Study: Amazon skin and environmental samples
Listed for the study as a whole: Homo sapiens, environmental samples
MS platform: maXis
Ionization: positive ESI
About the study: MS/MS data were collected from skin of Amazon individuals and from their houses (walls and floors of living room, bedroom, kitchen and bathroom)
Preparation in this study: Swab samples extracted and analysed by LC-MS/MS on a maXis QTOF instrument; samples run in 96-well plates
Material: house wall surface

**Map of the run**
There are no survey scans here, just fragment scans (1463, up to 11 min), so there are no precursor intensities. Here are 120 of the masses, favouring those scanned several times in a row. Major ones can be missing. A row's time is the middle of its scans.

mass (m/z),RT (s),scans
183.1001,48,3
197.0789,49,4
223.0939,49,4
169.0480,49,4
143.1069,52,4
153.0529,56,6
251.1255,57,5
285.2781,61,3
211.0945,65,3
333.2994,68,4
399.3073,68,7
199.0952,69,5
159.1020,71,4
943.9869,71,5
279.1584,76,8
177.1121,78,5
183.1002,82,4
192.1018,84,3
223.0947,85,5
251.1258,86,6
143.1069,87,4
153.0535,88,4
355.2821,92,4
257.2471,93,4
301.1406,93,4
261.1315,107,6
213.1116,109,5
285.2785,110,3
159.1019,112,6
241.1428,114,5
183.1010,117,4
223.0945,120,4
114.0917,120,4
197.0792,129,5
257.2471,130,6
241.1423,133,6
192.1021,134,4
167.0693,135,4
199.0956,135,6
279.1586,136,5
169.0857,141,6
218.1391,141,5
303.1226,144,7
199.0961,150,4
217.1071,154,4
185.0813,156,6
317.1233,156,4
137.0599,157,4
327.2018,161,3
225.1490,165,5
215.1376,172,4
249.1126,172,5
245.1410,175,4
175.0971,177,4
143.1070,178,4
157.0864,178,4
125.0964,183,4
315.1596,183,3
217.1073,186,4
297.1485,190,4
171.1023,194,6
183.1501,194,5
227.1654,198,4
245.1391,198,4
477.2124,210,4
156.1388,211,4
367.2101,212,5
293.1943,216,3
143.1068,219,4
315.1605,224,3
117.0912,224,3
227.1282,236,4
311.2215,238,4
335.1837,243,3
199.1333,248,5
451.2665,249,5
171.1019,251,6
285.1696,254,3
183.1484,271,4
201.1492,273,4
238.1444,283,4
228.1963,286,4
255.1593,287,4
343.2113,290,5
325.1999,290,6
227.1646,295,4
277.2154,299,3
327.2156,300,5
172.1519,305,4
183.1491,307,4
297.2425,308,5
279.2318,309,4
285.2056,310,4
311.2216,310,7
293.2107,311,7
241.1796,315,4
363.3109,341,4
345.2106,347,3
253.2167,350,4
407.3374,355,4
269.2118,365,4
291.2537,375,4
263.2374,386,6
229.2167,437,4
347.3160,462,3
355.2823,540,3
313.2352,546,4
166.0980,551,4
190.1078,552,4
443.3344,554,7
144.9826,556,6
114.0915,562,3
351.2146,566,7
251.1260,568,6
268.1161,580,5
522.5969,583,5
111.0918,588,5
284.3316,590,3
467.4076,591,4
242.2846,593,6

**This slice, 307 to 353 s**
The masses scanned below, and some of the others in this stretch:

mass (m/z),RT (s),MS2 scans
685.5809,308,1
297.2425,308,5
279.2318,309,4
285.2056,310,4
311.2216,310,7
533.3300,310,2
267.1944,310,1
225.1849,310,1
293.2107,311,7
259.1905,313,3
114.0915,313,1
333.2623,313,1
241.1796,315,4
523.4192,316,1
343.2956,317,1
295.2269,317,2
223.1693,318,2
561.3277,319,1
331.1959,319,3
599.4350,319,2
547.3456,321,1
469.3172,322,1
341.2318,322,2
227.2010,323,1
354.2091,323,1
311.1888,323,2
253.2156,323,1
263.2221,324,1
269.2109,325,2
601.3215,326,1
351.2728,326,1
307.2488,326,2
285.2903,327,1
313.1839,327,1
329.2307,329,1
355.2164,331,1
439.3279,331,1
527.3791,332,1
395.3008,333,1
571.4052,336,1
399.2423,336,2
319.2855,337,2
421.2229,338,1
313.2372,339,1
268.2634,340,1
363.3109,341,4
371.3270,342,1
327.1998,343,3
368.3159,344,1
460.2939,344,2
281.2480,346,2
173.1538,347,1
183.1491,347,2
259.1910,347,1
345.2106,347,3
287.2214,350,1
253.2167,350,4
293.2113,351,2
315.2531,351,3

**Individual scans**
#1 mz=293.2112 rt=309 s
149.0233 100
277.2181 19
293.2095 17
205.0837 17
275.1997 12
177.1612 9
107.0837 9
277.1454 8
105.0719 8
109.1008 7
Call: Ion C18H29O3+, likely [M+H]+ of C18H28O3; structure open.

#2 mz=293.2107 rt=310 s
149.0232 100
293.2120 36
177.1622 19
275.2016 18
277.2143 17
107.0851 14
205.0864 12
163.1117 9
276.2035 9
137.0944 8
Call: Tentative composition C18H29O3+.

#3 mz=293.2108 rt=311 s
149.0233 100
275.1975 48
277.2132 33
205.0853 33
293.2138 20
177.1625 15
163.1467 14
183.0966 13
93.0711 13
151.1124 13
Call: Ion formula C18H29O3+; adduct and structure open. This scan alone may not settle the call.

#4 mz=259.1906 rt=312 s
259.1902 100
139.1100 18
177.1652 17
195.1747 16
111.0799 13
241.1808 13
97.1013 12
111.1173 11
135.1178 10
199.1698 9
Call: Ion formula C14H27O4+; adduct and structure open.

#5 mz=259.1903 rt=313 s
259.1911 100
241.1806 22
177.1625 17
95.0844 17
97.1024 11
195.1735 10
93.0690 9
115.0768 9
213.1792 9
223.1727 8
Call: Ion formula C14H27O4+; adduct and structure open. This scan alone may not settle the call.

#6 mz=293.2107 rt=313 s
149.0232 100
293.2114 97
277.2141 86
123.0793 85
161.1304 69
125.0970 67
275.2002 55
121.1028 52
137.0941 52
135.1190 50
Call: Ion formula C18H29O3+; adduct and structure open. This scan alone may not settle the call.

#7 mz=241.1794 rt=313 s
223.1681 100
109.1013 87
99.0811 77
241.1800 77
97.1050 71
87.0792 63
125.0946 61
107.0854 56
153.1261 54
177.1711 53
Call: Ion C14H25O3+, likely [M+H]+ of C14H24O3; structure open.

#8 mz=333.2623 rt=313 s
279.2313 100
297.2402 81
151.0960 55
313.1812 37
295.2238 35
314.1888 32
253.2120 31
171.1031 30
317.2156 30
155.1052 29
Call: Mass differences fit 2 H2O to 297.2402, 3 H2O to 279.2313.

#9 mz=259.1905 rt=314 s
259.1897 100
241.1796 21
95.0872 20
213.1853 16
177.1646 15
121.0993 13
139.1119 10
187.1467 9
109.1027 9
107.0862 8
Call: Ion formula C14H27O4+; adduct and structure open. This scan alone may not settle the call.

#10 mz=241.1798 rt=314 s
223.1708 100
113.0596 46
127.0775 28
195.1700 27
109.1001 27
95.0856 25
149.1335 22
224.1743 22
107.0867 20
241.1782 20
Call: Ion formula C14H25O3+; adduct and structure open.

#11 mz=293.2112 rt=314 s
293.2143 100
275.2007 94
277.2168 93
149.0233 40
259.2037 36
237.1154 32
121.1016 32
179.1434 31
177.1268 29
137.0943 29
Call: Mass differences fit H2O to 275.2007. Formula candidates: C18H29O3+, score 0.92. Assuming C18H29O3+: assigned ions: 275.2007 C18H27O2+, 179.1434 C12H19O+, 177.1268 C12H17O+, 121.1016 C9H13+.

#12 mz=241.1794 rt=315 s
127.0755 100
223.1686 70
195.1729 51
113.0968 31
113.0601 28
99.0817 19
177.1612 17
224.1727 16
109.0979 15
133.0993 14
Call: Ion formula C14H25O3+; adduct and structure open. (p = 0.96).
Peaks:
- 113.0601: C6H9O2+
- 113.0968: C7H13O+
- 127.0755: C7H11O2+
- 223.1686: C14H23O2+ (loss of H2O)

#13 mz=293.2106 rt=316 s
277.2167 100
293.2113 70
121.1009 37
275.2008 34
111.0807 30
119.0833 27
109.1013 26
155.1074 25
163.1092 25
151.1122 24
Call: Ion formula C18H29O3+; adduct and structure open.

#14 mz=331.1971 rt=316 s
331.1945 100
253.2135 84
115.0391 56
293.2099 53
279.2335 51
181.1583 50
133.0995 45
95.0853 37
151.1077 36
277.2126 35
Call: Fragments with one fitting formula: 151.1077 C5H15N2O3+, 115.0391 C5H7O3+, 95.0853 C7H11+.

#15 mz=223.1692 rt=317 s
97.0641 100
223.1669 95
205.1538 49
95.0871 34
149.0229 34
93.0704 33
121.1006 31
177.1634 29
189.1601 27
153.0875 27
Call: Mass differences fit CH2O2 to 177.1634. Fragments with one fitting formula: 121.1006 C9H13+, 93.0704 C7H9+.

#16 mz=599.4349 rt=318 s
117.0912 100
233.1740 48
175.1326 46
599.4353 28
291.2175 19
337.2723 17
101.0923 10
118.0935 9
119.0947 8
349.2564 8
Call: PPG (10), CC(O)COC(C)COC(C)COC(C)COC(C)COC(C)COC(C)COC(C)COC(C)COC(C)CO or a close isomer (C30H62O11, [M+H]+). (p = 0.91). Likely class: Organooxygen compounds.
Peaks:
- 117.0912: C6H13O2+
- 175.1326: C9H19O3+
- 233.1740: C12H25O4+
- 291.2175: C15H31O5+
- 349.2564: C18H37O6+
- 599.4353: C30H63O11+ precursor
Possible structures for C30H62O11 [M+H]+ (probability):
- PPG (10), CC(O)COC(C)COC(C)COC(C)COC(C)COC(C)COC(C)COC(C)COC(C)COC(C)CO 0.42
- CC(O)COC(C)COC(C)COC(C)COC(C)COCC(C)OCC(C)OCC(C)OCC(C)OCC(C)O 0.13
- not listed 0.45

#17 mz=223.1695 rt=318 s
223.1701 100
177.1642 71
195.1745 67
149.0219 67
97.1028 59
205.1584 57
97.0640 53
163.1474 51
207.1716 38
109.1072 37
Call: Ion formula C14H23O2+; adduct and structure open. Some main peaks are unassigned, so the spectrum may be mixed.

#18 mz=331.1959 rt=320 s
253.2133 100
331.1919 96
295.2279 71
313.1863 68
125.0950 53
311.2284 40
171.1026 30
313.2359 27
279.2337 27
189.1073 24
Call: Mass differences fit H2O to 313.1863.

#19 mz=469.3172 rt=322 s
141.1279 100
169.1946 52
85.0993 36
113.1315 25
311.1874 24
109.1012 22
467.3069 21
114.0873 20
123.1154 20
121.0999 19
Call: Fragments with one fitting formula: 169.1946 C12H25+, 141.1279 C9H17O+, 113.1315 C8H17+, 109.1012 C8H13+.

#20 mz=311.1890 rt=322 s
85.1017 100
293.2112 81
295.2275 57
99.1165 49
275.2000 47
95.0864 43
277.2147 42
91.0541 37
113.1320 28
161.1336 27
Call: Fragments with one fitting formula: 113.1320 C8H17+, 99.1165 C7H15+, 95.0864 C7H11+, 91.0541 C7H7+, 85.1017 C6H13+. Possible markers: 91.0541 (benzyl or tropylium).

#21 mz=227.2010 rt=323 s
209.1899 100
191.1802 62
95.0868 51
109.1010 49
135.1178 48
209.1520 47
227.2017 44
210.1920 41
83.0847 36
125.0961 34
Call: Ion formula C14H27O2+; adduct and structure open.

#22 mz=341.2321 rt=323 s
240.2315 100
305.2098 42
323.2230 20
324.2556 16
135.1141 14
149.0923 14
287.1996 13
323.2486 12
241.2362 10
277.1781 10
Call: Tentative composition C19H33O5+. Some main peaks are unassigned, so the spectrum may be mixed.

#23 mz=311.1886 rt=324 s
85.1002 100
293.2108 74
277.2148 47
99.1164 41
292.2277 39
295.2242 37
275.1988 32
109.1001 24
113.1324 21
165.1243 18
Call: Fragments with one fitting formula: 113.1324 C8H17+, 99.1164 C7H15+, 85.1002 C6H13+.

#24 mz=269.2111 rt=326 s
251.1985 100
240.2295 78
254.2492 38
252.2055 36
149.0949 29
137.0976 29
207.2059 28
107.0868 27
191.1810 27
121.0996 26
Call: Tentative composition C16H29O3+. This scan alone may not settle the call. Some main peaks are unassigned, so the spectrum may be mixed.

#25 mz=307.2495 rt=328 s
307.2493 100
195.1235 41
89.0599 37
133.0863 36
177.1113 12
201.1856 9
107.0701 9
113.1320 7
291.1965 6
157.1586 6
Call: [M+H]+ of C16H34O5; best candidate, uncertain: CCCCCCCCOCCOCCOCCOCCO. (p = 0.57).
Peaks:
- 89.0599: C4H9O2+
- 107.0701: C4H11O3+
- 113.1320: C8H17+
- 133.0863: C6H13O3+
- 157.1586: C10H21O+
- 177.1113: C8H17O4+
- 195.1235: C8H19O5+
- 201.1856: C12H25O2+
- 307.2493: C16H35O5+ precursor
Possible structures for C16H34O5 [M+H]+ (probability):
- CCCCCCCCOCCOCCOCCOCCO 0.57
- not listed 0.43

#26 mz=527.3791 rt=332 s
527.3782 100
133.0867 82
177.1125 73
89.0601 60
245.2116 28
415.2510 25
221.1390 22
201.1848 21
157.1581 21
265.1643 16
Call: Ion C26H55O10+, likely [M+H]+ of C26H54O10; structure open. (p = 0.97). Likely class: Organooxygen compounds.
Peaks:
- 89.0601: C4H9O2+
- 133.0867: C6H13O3+
- 157.1581: C10H21O+
- 177.1125: C8H17O4+
- 201.1848: C12H25O2+
- 221.1390: C10H21O5+
- 245.2116: C14H29O3+
- 265.1643: C12H25O6+
- 527.3782: C26H55O10+ precursor
Possible structures for C26H54O10 [M+H]+ (probability):
- CCCCCCCCOCCOCCOCCOCCOCCOCCOCCOCCOCCO 0.16
- not listed 0.84

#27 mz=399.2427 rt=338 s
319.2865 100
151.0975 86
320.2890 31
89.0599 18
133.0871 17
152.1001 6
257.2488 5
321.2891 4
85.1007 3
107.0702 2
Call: Ion formula C18H39O7S+; adduct and structure open. Another ion of the same compound would help confirm this.

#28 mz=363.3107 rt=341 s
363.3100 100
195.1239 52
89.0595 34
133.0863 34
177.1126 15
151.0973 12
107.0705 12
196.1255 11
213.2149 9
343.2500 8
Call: [M+H]+ of C20H42O5; a weak lead is 3,6,9,12-Tetraoxatetracosan-1-ol, CCCCCCCCCCCCOCCOCCOCCOCCO or something close to it. (p = 0.55). Likely class: Organooxygen compounds.
Peaks:
- 107.0705: C4H11O3+
- 151.0973: C6H15O4+
- 195.1239: C8H19O5+
- 363.3100: C20H43O5+ precursor
Possible structures for C20H42O5 [M+H]+ (probability):
- 3,6,9,12-Tetraoxatetracosan-1-ol, CCCCCCCCCCCCOCCOCCOCCOCCO 0.39
- not listed 0.61

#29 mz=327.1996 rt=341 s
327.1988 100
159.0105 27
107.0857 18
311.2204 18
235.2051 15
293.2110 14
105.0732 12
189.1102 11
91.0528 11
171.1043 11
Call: Tentative composition C18H31O3S+. This scan alone may not settle the call.

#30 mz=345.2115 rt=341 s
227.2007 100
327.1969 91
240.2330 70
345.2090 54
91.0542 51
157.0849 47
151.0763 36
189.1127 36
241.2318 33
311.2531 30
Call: Fragments with one fitting formula: 91.0542 C7H7+. Possible markers: 91.0542 (benzyl or tropylium).

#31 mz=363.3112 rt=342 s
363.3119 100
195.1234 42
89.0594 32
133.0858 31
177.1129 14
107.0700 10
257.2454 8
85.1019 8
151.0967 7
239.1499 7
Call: [M+H]+ of C20H42O5; a weak lead is 3,6,9,12-Tetraoxatetracosan-1-ol, CCCCCCCCCCCCOCCOCCOCCOCCO or something close to it. (p = 0.56).
Peaks:
- 85.1019: C6H13+
- 107.0700: C4H11O3+
- 151.0967: C6H15O4+
- 195.1234: C8H19O5+
Possible structures for C20H42O5 [M+H]+ (probability):
- 3,6,9,12-Tetraoxatetracosan-1-ol, CCCCCCCCCCCCOCCOCCOCCOCCO 0.39
- not listed 0.61

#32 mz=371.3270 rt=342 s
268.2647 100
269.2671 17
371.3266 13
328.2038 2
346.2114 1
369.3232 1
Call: Ion formula C21H43N2O3+; adduct and structure open. (p = 0.94).
Peaks:
- 268.2647: C17H34NO+
- 371.3266: C21H43N2O3+ precursor

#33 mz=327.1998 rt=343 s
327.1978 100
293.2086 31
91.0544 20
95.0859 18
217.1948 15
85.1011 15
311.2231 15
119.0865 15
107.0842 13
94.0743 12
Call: Tentative composition C18H31O3S+.

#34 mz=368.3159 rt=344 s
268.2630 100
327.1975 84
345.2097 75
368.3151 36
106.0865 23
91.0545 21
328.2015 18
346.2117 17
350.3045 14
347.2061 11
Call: Tentative composition C22H42NO3+. Some main peaks are unassigned, so the spectrum may be mixed.

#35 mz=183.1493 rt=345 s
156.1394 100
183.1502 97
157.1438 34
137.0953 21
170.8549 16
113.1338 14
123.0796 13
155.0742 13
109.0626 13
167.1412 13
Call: Tentative composition C10H19N2O+.

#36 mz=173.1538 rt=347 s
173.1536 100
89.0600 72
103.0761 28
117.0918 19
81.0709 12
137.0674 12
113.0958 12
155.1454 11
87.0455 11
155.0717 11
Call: Ion C10H21O2+, likely [M+H]+ of C10H20O2; structure open.

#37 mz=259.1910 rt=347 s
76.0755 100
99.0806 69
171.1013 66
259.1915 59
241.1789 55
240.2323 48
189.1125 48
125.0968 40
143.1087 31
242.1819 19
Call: Ion C14H27O4+, likely [M+H]+ of C14H26O4; structure open.

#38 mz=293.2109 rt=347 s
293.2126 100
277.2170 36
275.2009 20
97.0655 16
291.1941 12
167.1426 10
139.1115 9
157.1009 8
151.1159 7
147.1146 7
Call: Ion formula C18H29O3+; adduct and structure open.

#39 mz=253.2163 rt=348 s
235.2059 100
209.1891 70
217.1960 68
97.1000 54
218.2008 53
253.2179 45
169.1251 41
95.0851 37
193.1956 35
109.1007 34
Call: Ion formula C16H29O2+; adduct and structure open. This scan alone may not settle the call.

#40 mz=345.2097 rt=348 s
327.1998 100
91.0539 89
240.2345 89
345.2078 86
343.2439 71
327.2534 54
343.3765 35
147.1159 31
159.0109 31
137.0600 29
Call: Tentative composition C18H33O4S+. Another ion of the same compound would help confirm this. Some main peaks are unassigned, so the spectrum may be mixed.

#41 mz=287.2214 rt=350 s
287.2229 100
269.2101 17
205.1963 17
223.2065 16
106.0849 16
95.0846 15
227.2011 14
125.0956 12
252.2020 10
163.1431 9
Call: Ion formula C16H31O4+; adduct and structure open.

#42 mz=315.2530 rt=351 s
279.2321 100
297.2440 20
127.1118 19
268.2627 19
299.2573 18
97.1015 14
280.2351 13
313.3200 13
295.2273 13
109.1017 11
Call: Ion C18H35O4+, likely [M+H]+ of C18H34O4; structure open. (p = 0.73).
Peaks:
- 97.1015: C7H13+
- 109.1017: C8H13+
- 127.1118: C8H15O+
- 279.2321: C18H31O2+ (loss of 2 H2O)
- 297.2440: C18H33O3+ (loss of H2O)

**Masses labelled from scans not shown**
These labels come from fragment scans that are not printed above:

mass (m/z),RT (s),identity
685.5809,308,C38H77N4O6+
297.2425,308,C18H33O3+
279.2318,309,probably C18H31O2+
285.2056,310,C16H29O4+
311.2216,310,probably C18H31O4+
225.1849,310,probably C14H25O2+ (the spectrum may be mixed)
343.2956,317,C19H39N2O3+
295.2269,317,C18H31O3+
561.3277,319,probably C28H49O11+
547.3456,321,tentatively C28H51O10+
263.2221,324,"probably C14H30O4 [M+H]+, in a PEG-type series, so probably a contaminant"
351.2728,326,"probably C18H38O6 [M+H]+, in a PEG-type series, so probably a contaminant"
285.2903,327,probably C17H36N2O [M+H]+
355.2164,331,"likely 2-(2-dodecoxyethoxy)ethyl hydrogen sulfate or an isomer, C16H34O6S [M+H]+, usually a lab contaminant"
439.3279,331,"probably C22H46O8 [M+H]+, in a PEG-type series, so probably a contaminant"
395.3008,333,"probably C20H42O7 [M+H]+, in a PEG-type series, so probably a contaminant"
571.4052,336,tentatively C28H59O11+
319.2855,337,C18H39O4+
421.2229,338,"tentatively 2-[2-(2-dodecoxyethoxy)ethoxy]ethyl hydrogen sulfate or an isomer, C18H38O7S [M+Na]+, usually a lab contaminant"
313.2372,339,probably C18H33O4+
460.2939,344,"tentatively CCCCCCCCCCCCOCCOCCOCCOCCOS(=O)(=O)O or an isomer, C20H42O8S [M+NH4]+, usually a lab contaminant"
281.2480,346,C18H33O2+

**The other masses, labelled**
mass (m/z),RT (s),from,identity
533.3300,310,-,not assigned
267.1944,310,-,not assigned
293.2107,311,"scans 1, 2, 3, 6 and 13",probably C18H28O3 [M+H]+
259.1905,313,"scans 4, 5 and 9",probably C14H27O4+
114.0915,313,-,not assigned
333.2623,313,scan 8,not assigned
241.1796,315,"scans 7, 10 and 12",probably C14H24O3 [M+H]+
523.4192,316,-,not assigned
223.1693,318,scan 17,probably C14H23O2+ (the spectrum may be mixed)
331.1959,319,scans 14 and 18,not assigned
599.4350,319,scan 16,"PPG (10) or an isomer, C30H62O11 [M+H]+, usually a lab contaminant"
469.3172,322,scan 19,not assigned
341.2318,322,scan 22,tentatively C19H33O5+ (the spectrum may be mixed)
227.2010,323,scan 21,probably C14H27O2+
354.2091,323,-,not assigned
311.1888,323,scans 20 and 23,not assigned
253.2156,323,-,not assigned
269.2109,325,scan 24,tentatively C16H29O3+ (the spectrum may be mixed)
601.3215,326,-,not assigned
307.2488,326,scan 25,"tentatively CCCCCCCCOCCOCCOCCOCCO, C16H34O5 [M+H]+, usually a lab contaminant"
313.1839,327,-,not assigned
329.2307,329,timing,"probably [M+Na]+ of the molecule that gives 307.2488 (tentatively CCCCCCCCOCCOCCOCCOCCO), usually a lab contaminant"
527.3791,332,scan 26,probably C26H54O10 [M+H]+
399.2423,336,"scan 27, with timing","probably [M+H]+ of the molecule that gives 421.2229 (C18H38O7S), usually a lab contaminant"
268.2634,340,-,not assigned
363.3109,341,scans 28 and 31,"tentatively 3,6,9,12-Tetraoxatetracosan-1-ol or an isomer, C20H42O5 [M+H]+, usually a lab contaminant"
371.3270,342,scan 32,C21H43N2O3+
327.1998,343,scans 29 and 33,tentatively C18H31O3S+
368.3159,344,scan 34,tentatively C22H42NO3+ (the spectrum may be mixed)
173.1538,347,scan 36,probably C10H20O2 [M+H]+
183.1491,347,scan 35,tentatively C10H19N2O+
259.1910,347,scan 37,probably C14H26O4 [M+H]+
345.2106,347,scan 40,tentatively C18H33O4S+ (the spectrum may be mixed)
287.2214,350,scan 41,probably C16H31O4+
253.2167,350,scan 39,probably C16H29O2+
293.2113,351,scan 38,probably C18H29O3+
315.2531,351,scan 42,probably C18H34O4 [M+H]+

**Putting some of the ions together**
- At 326 s, 2 masses probably come from one molecule, tentatively CCCCCCCCOCCOCCOCCOCCO (C16H34O5), usually a lab contaminant: 307.2488 [M+H]+ and 329.2307 [M+Na]+.
- At 338 s, 2 masses probably come from one molecule, tentatively 2-[2-(2-dodecoxyethoxy)ethoxy]ethyl hydrogen sulfate or an isomer (C18H38O7S), usually a lab contaminant: 421.2229 [M+Na]+ and 399.2423 [M+H]+.